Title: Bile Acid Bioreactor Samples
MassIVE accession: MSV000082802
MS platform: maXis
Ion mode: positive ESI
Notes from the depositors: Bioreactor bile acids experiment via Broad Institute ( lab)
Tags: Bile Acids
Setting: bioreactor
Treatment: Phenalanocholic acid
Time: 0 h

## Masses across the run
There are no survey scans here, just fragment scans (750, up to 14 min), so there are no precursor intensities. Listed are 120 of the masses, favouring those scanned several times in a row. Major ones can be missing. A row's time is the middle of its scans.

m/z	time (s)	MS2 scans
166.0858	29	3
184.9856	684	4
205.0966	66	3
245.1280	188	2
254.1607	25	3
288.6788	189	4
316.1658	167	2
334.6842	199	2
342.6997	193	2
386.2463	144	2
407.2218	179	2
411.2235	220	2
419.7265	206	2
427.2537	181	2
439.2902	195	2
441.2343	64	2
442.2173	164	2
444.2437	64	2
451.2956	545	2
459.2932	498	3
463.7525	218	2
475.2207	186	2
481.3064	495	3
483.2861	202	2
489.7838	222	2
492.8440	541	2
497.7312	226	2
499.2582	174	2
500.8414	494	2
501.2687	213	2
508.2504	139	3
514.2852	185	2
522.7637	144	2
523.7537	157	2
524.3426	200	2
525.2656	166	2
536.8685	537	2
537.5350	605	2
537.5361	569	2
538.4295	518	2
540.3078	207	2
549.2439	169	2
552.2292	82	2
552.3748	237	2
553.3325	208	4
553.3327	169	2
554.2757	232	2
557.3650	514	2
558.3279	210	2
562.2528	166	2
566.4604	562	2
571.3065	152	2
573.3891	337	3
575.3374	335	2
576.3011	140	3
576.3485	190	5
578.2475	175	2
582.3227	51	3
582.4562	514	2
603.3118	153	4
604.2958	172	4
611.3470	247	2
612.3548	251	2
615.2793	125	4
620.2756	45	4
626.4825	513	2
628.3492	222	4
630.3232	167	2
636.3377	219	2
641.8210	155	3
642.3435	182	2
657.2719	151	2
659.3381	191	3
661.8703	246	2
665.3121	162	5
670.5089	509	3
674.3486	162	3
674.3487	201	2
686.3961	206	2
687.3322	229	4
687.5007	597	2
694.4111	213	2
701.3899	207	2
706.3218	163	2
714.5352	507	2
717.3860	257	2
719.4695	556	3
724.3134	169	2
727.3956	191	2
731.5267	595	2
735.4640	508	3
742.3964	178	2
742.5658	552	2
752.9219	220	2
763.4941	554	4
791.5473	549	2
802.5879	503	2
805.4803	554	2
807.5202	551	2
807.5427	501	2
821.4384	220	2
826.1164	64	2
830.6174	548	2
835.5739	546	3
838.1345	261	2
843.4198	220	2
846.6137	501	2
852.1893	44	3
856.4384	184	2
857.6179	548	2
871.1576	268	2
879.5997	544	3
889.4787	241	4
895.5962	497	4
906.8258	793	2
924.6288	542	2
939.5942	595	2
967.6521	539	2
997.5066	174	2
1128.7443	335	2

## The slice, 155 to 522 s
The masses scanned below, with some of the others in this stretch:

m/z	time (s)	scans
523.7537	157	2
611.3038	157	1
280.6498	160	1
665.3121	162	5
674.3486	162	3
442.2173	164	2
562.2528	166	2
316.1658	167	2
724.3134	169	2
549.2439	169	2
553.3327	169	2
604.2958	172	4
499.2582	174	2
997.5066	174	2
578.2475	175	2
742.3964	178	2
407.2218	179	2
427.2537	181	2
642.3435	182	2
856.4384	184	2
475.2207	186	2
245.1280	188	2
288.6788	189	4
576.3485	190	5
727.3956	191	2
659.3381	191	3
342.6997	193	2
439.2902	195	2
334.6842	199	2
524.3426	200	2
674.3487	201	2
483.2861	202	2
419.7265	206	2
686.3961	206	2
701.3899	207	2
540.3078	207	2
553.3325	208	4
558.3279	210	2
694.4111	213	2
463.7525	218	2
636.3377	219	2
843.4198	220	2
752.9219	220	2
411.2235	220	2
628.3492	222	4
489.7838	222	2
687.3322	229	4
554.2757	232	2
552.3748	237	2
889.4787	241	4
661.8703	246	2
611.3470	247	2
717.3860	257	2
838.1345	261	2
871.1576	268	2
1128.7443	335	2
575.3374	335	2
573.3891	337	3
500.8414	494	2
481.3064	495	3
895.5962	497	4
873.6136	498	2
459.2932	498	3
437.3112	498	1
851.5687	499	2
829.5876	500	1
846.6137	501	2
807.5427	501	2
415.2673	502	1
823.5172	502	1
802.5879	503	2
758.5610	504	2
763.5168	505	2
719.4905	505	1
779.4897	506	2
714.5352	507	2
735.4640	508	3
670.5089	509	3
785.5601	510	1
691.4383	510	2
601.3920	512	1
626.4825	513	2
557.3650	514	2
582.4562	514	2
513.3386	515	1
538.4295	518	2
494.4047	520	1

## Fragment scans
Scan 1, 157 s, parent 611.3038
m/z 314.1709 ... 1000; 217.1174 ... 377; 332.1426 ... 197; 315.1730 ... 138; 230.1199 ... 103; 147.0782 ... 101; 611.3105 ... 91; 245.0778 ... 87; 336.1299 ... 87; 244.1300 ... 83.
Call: No formula scored well. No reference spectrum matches.

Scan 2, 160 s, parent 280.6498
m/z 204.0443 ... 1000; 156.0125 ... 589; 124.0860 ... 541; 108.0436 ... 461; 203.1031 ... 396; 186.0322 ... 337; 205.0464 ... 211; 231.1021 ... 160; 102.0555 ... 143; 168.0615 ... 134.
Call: No formula scored well. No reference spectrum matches.

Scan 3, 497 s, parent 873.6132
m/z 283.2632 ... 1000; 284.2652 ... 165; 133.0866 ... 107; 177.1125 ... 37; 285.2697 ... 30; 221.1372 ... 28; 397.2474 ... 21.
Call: [M+H]+ of C44H88O16; a weak lead is CCCCCCCCCCCCCCCC(=O)OCCOCCOCCOCCOCCOCCOCCOCCOCCOCCOCCOCCOCCOCCO or something close to it.
Peaks:
- 283.2632 C18H35O2+
- 133.0866 C6H13O3+

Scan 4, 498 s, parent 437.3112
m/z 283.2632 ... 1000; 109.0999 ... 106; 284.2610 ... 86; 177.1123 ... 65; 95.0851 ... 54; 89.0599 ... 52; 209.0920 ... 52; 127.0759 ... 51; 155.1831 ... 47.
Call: By mass alone: 89.0599 C4H9O2+. Formula candidates: C23H41N4O4+ 0.11. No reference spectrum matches.

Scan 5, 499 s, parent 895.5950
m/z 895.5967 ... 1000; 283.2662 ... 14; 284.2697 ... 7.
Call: Elutes with scan 3, and the two masses fit one molecule, C44H88O16, as [M+H]+ there and [M+Na]+ here. [M+Na]+ of C44H88O16; a weak lead is CCCCCCCCCCCCCCCC(=O)OCCOCCOCCOCCOCCOCCOCCOCCOCCOCCOCCOCCOCCOCCO or something close to it. This scan alone may not settle the call.
Peaks:
- 895.5967 C44H88NaO16+ precursor
- 283.2662 C18H35O2+

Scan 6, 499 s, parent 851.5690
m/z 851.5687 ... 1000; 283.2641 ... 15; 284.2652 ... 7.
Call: [M+Na]+ of C42H84O15; a weak lead is CCCCCCCCCCCCCCCC(=O)OCCOCCOCCOCCOCCOCCOCCOCCOCCOCCOCCOCCOCCO or something close to it. Another ion of the same compound would help confirm this.
Peaks:
- 851.5687 C42H84NaO15+ precursor
- 283.2641 C18H35O2+

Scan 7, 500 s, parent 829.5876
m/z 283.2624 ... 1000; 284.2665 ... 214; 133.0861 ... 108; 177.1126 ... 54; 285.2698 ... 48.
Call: Appears at about the same time as scan 6, and the two masses fit one molecule, C42H84O15, as [M+Na]+ there and [M+H]+ here. [M+H]+ of C42H84O15; a weak lead is CCCCCCCCCCCCCCCC(=O)OCCOCCOCCOCCOCCOCCOCCOCCOCCOCCOCCOCCOCCO or something close to it.
Peaks:
- 283.2624 C18H35O2+
- 177.1126 C8H17O4+
- 133.0861 C6H13O3+

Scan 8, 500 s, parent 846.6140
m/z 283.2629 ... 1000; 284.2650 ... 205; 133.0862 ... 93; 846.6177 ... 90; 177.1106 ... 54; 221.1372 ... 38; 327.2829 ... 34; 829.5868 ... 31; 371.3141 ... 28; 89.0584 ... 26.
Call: Elutes with scan 6, and together they fit one molecule, C42H84O15, as [M+Na]+ there and [M+NH4]+ here. Likely CCCCCCCCCCCCCCCC(=O)OCCOCCOCCOCCOCCOCCOCCOCCOCCOCCOCCOCCOCCO or a close isomer (C42H84O15, [M+NH4]+).
Peaks:
- 846.6177 C42H88NO15+ precursor
- 283.2629 C18H35O2+
- 177.1106 C8H17O4+
- 133.0862 C6H13O3+

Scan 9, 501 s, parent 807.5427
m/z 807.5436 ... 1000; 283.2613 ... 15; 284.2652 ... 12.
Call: [M+Na]+ of C40H80O14; a weak lead is CCCCCCCCCCCCCCCC(=O)OCCOCCOCCOCCOCCOCCOCCOCCOCCOCCOCCOCCO or something close to it. Likely class: Fatty Acyls. Another ion of the same compound would help confirm this.
Peaks:
- 807.5436 C40H80NaO14+ precursor
- 283.2613 C18H35O2+

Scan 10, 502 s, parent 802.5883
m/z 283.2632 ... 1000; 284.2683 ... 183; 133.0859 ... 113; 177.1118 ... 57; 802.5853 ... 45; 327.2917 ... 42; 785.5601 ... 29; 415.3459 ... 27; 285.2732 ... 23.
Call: Appears at about the same time as scan 9, and the two masses fit one molecule, C40H80O14, as [M+Na]+ there and [M+NH4]+ here. Likely CCCCCCCCCCCCCCCC(=O)OCCOCCOCCOCCOCCOCCOCCOCCOCCOCCOCCOCCO or a close isomer (C40H80O14, [M+NH4]+).
Peaks:
- 802.5853 C40H84NO14+ precursor
- 283.2632 C18H35O2+
- 177.1118 C8H17O4+
- 133.0859 C6H13O3+

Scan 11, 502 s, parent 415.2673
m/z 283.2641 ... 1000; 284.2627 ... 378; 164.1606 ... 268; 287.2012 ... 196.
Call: Best ion formula, uncertain: C22H39O7+.
Peaks:
- 287.2012 C19H27O2+
- 283.2641 C18H35O2+

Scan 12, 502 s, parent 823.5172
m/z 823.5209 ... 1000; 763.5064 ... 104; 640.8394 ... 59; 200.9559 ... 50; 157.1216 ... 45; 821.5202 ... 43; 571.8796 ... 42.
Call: Comes out with scan 10, and together they fit one molecule, C40H80O14, as [M+NH4]+ there and [M+K]+ here. That would make the ion C40H80KO14+.

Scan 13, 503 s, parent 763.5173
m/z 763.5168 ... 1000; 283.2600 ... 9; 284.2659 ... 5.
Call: Likely CCCCCCCCCCCCCCCC(=O)OCCOCCOCCOCCOCCOCCOCCOCCOCCOCCOCCO or a close isomer (C38H76O13, [M+Na]+).
Peaks:
- 763.5168 C38H76NaO13+ precursor
- 283.2600 C18H35O2+

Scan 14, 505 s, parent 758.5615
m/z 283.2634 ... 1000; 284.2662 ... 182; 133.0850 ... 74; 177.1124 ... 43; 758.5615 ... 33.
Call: Comes out with scan 13, and the two masses fit one molecule, C38H76O13, as [M+Na]+ there and [M+NH4]+ here. Likely CCCCCCCCCCCCCCCC(=O)OCCOCCOCCOCCOCCOCCOCCOCCOCCOCCOCCO or a close isomer (C38H76O13, [M+NH4]+). Likely class: Fatty Acyls.
Peaks:
- 758.5615 C38H80NO13+ precursor
- 283.2634 C18H35O2+
- 177.1124 C8H17O4+
- 133.0850 C6H13O3+

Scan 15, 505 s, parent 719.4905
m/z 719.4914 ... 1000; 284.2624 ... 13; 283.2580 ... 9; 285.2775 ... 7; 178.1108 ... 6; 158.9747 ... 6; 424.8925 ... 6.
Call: Best ion formula, uncertain: C36H72NaO12+. This scan alone may not settle the call.

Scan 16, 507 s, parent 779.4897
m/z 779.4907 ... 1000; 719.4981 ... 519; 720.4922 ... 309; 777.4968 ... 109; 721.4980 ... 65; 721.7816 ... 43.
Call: Comes out with scan 13, and the two masses fit one molecule, C38H76O13, as [M+Na]+ there and [M+K]+ here. The ion is then C38H76KO13+.

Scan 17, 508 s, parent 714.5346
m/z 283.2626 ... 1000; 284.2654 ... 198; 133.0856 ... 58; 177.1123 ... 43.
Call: Likely CCCCCCCCCCCCCCCC(=O)OCCOCCOCCOCCOCCOCCOCCOCCOCCOCCO or a close isomer (C36H72O12, [M+NH4]+).
Peaks:
- 283.2626 C18H35O2+
- 177.1123 C8H17O4+
- 133.0856 C6H13O3+

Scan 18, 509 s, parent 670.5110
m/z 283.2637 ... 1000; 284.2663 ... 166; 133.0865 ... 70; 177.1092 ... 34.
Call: Likely CCCCCCCCCCCCCCCC(=O)OCCOCCOCCOCCOCCOCCOCCOCCOCCO or a close isomer (C34H68O11, [M+NH4]+).
Peaks:
- 283.2637 C18H35O2+
- 133.0865 C6H13O3+

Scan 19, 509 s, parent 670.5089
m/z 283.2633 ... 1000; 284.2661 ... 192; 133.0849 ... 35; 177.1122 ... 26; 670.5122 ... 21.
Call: Likely CCCCCCCCCCCCCCCC(=O)OCCOCCOCCOCCOCCOCCOCCOCCOCCO or a close isomer (C34H68O11, [M+NH4]+).
Peaks:
- 670.5122 C34H72NO11+ precursor
- 283.2633 C18H35O2+

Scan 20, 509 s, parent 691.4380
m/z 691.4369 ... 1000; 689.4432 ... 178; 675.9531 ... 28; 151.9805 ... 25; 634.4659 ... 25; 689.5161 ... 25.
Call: Elutes with scan 18, and the two masses fit one molecule, C34H68O11, as [M+NH4]+ there and [M+K]+ here. The ion is then C34H68KO11+.

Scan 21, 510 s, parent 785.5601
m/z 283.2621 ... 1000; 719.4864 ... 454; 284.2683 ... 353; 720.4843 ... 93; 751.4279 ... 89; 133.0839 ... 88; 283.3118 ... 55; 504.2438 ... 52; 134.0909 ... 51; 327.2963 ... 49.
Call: [M+H]+ of C40H80O14; a weak lead is CCCCCCCCCCCCCCCC(=O)OCCOCCOCCOCCOCCOCCOCCOCCOCCOCCOCCOCCO or something close to it. This scan alone may not settle the call.
Peaks:
- 719.4864 C38H71O12+
- 283.2621 C18H35O2+

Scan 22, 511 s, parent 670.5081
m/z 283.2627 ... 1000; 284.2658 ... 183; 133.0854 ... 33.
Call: Likely CCCCCCCCCCCCCCCC(=O)OCCOCCOCCOCCOCCOCCOCCOCCOCCO or a close isomer (C34H68O11, [M+NH4]+). Likely class: Fatty Acyls.
Peaks:
- 283.2627 C18H35O2+

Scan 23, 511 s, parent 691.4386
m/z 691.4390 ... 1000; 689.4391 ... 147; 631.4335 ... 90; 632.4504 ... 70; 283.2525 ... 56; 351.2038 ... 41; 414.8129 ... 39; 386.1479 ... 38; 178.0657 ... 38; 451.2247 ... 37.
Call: Elutes with scan 18, and together they fit one molecule, C34H68O11, as [M+NH4]+ there and [M+K]+ here. So this ion is probably C34H68KO11+.

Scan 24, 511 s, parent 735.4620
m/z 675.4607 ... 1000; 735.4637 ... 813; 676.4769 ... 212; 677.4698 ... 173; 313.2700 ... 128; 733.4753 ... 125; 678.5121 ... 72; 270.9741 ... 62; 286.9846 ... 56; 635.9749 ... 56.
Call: Comes out with scan 17, and the two masses fit one molecule, C36H72O12, as [M+NH4]+ there and [M+K]+ here. The ion is then C36H72KO12+.

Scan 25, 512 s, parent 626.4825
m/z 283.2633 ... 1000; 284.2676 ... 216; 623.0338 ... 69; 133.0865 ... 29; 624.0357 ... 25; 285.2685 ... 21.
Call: [M+NH4]+ of C32H64O10; a weak lead is CCCCCCCCCCCCCCCC(=O)OCCOCCOCCOCCOCCOCCOCCOCCO or something close to it.
Peaks:
- 283.2633 C18H35O2+

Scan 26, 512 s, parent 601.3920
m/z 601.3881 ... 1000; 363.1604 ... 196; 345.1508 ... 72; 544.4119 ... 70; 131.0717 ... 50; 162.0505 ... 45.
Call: [M+Na]+ of C30H58O10; a weak lead is CCCCCCCCCCCCCCCC(=O)OCCOCCOCCOCCOCCOCCOCC(=O)O or something close to it. This scan alone may not settle the call.
Peaks:
- 601.3881 C30H58NaO10+ precursor
- 363.1604 C14H28NaO9+
- 345.1508 C14H26NaO8+
- 131.0717 C6H11O3+

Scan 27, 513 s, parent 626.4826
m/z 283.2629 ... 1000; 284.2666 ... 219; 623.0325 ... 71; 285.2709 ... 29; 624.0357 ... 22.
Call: [M+NH4]+ of C32H64O10; a weak lead is CCCCCCCCCCCCCCCC(=O)OCCOCCOCCOCCOCCOCCOCCOCCO or something close to it.
Peaks:
- 283.2629 C18H35O2+

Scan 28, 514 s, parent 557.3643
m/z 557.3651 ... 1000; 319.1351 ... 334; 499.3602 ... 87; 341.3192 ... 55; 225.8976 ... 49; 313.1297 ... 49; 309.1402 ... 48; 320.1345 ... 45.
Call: Likely CCCCCCCCCCCCCCCC(=O)OCCOCCOCCOCCOCCOCC(=O)O or a close isomer (C28H54O9, [M+Na]+).

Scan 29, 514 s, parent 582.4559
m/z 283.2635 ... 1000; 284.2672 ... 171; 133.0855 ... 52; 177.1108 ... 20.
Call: Likely CCCCCCCCCCCCCCCC(=O)OCCOCCOCCOCCOCCOCCOCCO or a close isomer (C30H60O9, [M+NH4]+).
Peaks:
- 283.2635 C18H35O2+
- 133.0855 C6H13O3+

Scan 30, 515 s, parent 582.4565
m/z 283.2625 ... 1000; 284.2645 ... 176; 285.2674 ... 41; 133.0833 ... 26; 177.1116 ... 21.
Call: Likely CCCCCCCCCCCCCCCC(=O)OCCOCCOCCOCCOCCOCCOCCO or a close isomer (C30H60O9, [M+NH4]+).
Peaks:
- 283.2625 C18H35O2+

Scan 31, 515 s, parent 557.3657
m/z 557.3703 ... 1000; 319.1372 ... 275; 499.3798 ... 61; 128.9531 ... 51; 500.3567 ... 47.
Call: [M+Na]+ of C28H54O9; a weak lead is CCCCCCCCCCCCCCCC(=O)OCCOCCOCCOCCOCCOCC(=O)O or something close to it. This scan alone may not settle the call.

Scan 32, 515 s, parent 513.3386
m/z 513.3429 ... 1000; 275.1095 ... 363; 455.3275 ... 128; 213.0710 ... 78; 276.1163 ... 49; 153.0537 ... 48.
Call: Likely CCCCCCCCCCCCCCCC(=O)OCCOCCOCCOCCOCC(=O)O or a close isomer (C26H50O8, [M+Na]+). This scan alone may not settle the call.

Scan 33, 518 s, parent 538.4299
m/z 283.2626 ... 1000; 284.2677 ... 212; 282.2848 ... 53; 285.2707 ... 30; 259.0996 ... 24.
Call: Likely CCCCCCCCCCCCCCCC(=O)OCCOCCOCCOCCOCCOCCO or a close isomer (C28H56O8, [M+NH4]+).
Peaks:
- 283.2626 C18H35O2+

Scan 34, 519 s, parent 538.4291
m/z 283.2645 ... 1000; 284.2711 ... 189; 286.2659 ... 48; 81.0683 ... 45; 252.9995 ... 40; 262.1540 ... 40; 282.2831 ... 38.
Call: [M+NH4]+ of C28H56O8; a weak lead is CCCCCCCCCCCCCCCC(=O)OCCOCCOCCOCCOCCOCCO or something close to it.
Peaks:
- 283.2645 C18H35O2+
- 81.0683 C6H9+

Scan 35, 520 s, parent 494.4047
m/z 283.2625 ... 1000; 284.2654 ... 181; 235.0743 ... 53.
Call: The ion is C26H56NO7+. This scan alone may not settle the call. Some main peaks are unassigned, so the spectrum may be mixed.

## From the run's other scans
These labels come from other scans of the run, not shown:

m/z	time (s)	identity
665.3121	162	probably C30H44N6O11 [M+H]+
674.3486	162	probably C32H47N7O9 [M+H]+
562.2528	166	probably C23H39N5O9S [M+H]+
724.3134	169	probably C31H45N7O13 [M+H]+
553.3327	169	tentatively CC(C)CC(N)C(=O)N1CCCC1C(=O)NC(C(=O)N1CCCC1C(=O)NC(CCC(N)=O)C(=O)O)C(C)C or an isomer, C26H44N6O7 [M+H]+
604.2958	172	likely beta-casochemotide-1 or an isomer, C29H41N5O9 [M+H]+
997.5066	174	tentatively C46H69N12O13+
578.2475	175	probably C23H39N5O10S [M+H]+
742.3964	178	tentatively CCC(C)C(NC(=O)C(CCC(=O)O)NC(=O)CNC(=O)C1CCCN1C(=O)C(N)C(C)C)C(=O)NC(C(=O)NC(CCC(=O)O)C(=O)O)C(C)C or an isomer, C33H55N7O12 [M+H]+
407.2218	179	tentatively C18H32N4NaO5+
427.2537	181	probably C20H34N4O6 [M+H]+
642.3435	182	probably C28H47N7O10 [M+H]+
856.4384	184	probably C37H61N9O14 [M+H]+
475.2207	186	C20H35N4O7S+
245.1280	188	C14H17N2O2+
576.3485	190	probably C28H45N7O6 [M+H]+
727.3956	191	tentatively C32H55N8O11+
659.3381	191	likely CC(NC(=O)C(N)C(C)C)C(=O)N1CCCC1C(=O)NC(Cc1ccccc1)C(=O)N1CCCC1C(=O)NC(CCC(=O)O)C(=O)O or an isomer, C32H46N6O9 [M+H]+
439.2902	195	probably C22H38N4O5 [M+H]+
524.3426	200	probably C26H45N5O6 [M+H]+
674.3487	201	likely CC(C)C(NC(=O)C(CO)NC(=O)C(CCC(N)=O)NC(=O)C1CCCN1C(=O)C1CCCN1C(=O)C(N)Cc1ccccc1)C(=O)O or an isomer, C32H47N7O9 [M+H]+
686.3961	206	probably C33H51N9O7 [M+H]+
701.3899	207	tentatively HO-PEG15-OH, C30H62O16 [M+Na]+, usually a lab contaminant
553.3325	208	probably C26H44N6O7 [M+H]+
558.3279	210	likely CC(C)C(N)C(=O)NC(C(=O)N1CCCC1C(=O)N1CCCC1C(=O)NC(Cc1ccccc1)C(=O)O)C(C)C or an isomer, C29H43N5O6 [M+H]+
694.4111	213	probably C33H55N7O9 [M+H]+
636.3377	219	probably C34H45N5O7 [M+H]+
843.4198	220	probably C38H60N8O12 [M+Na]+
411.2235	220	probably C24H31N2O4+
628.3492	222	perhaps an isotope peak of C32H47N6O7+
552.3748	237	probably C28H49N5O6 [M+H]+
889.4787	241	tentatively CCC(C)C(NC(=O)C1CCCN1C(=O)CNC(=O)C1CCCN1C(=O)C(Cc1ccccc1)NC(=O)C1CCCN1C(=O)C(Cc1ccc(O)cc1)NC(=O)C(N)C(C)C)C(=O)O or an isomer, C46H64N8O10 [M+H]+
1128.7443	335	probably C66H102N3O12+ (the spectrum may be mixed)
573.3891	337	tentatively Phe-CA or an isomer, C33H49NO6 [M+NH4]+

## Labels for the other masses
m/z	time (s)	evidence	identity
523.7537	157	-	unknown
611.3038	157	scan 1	unknown
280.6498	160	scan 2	unknown
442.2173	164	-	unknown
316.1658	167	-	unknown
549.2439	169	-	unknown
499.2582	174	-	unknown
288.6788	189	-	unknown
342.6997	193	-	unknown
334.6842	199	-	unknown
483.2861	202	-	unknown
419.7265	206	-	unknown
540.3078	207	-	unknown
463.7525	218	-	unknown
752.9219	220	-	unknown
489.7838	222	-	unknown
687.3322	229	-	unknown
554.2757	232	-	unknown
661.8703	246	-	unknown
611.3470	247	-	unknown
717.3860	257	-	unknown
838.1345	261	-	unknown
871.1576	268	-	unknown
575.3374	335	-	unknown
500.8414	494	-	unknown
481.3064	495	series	probably a PEG-type polymer or detergent, in a series 44.026 Da apart in neutral mass
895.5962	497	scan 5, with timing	probably [M+Na]+ of the molecule that gives 873.6136 (C44H88O16), usually a lab contaminant
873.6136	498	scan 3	tentatively CCCCCCCCCCCCCCCC(=O)OCCOCCOCCOCCOCCOCCOCCOCCOCCOCCOCCOCCOCCOCCO or an isomer, C44H88O16 [M+H]+, usually a lab contaminant
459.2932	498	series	probably a PEG-type polymer or detergent, in a series 44.026 Da apart in neutral mass
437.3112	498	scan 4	unknown
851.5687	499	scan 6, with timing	probably [M+Na]+ of the molecule that gives 846.6137 (C42H84O15), usually a lab contaminant
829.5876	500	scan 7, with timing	probably [M+H]+ of the molecule that gives 846.6137 (C42H84O15), usually a lab contaminant
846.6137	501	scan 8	likely CCCCCCCCCCCCCCCC(=O)OCCOCCOCCOCCOCCOCCOCCOCCOCCOCCOCCOCCOCCO or an isomer, C42H84O15 [M+NH4]+, usually a lab contaminant
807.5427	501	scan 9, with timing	probably [M+Na]+ of the molecule that gives 802.5879 (C40H80O14), usually a lab contaminant
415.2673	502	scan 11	tentatively C22H39O7+, in a PEG-type series, so probably a contaminant
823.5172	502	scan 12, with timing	probably [M+K]+ of the molecule that gives 802.5879 (C40H80O14), usually a lab contaminant
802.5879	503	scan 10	likely CCCCCCCCCCCCCCCC(=O)OCCOCCOCCOCCOCCOCCOCCOCCOCCOCCOCCOCCO or an isomer, C40H80O14 [M+NH4]+, usually a lab contaminant
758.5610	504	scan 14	likely CCCCCCCCCCCCCCCC(=O)OCCOCCOCCOCCOCCOCCOCCOCCOCCOCCOCCO or an isomer, C38H76O13 [M+NH4]+, usually a lab contaminant
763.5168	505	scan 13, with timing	probably [M+Na]+ of the molecule that gives 758.5610 (C38H76O13), usually a lab contaminant
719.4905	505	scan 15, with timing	probably [M+Na]+ of the molecule that gives 714.5352 (C36H72O12), usually a lab contaminant
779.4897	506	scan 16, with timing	probably [M+K]+ of the molecule that gives 758.5610 (C38H76O13), usually a lab contaminant
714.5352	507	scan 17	likely CCCCCCCCCCCCCCCC(=O)OCCOCCOCCOCCOCCOCCOCCOCCOCCOCCO or an isomer, C36H72O12 [M+NH4]+, usually a lab contaminant
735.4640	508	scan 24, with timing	probably [M+K]+ of the molecule that gives 714.5352 (C36H72O12), usually a lab contaminant
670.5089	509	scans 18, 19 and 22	likely CCCCCCCCCCCCCCCC(=O)OCCOCCOCCOCCOCCOCCOCCOCCOCCO or an isomer, C34H68O11 [M+NH4]+, usually a lab contaminant
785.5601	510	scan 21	tentatively CCCCCCCCCCCCCCCC(=O)OCCOCCOCCOCCOCCOCCOCCOCCOCCOCCOCCOCCO or an isomer, C40H80O14 [M+H]+, usually a lab contaminant
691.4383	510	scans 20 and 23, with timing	probably [M+K]+ of the molecule that gives 670.5089 (C34H68O11), usually a lab contaminant
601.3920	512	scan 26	tentatively CCCCCCCCCCCCCCCC(=O)OCCOCCOCCOCCOCCOCCOCC(=O)O or an isomer, C30H58O10 [M+Na]+, usually a lab contaminant
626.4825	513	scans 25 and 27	tentatively CCCCCCCCCCCCCCCC(=O)OCCOCCOCCOCCOCCOCCOCCOCCO or an isomer, C32H64O10 [M+NH4]+, usually a lab contaminant
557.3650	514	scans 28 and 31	likely CCCCCCCCCCCCCCCC(=O)OCCOCCOCCOCCOCCOCC(=O)O or an isomer, C28H54O9 [M+Na]+, usually a lab contaminant
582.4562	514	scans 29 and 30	likely CCCCCCCCCCCCCCCC(=O)OCCOCCOCCOCCOCCOCCOCCO or an isomer, C30H60O9 [M+NH4]+, usually a lab contaminant
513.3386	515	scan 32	likely CCCCCCCCCCCCCCCC(=O)OCCOCCOCCOCCOCC(=O)O or an isomer, C26H50O8 [M+Na]+, usually a lab contaminant
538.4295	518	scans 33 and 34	likely CCCCCCCCCCCCCCCC(=O)OCCOCCOCCOCCOCCOCCO or an isomer, C28H56O8 [M+NH4]+, usually a lab contaminant
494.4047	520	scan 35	probably C26H56NO7+ (the spectrum may be mixed), in a PEG-type series, so probably a contaminant

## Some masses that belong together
- At 498 s, 2 masses probably come from one molecule, tentatively CCCCCCCCCCCCCCCC(=O)OCCOCCOCCOCCOCCOCCOCCOCCOCCOCCOCCOCCOCCOCCO or an isomer (C44H88O16), usually a lab contaminant: 873.6136 [M+H]+ and 895.5962 [M+Na]+.
- At 501 s, 3 masses probably come from one molecule, likely CCCCCCCCCCCCCCCC(=O)OCCOCCOCCOCCOCCOCCOCCOCCOCCOCCOCCOCCOCCO or an isomer (C42H84O15), usually a lab contaminant: 846.6137 [M+NH4]+, 829.5876 [M+H]+ and 851.5687 [M+Na]+.
- At 503 s, 3 masses probably come from one molecule, likely CCCCCCCCCCCCCCCC(=O)OCCOCCOCCOCCOCCOCCOCCOCCOCCOCCOCCOCCO or an isomer (C40H80O14), usually a lab contaminant: 802.5879 [M+NH4]+, 807.5427 [M+Na]+ and 823.5172 [M+K]+.
- At 504 s, 3 masses probably come from one molecule, likely CCCCCCCCCCCCCCCC(=O)OCCOCCOCCOCCOCCOCCOCCOCCOCCOCCOCCO or an isomer (C38H76O13), usually a lab contaminant: 758.5610 [M+NH4]+, 763.5168 [M+Na]+ and 779.4897 [M+K]+.
- At 507 s, 3 masses probably come from one molecule, likely CCCCCCCCCCCCCCCC(=O)OCCOCCOCCOCCOCCOCCOCCOCCOCCOCCO or an isomer (C36H72O12), usually a lab contaminant: 714.5352 [M+NH4]+, 719.4905 [M+Na]+ and 735.4640 [M+K]+.
- At 509 s, 2 masses probably come from one molecule, likely CCCCCCCCCCCCCCCC(=O)OCCOCCOCCOCCOCCOCCOCCOCCOCCO or an isomer (C34H68O11), usually a lab contaminant: 670.5089 [M+NH4]+ and 691.4383 [M+K]+.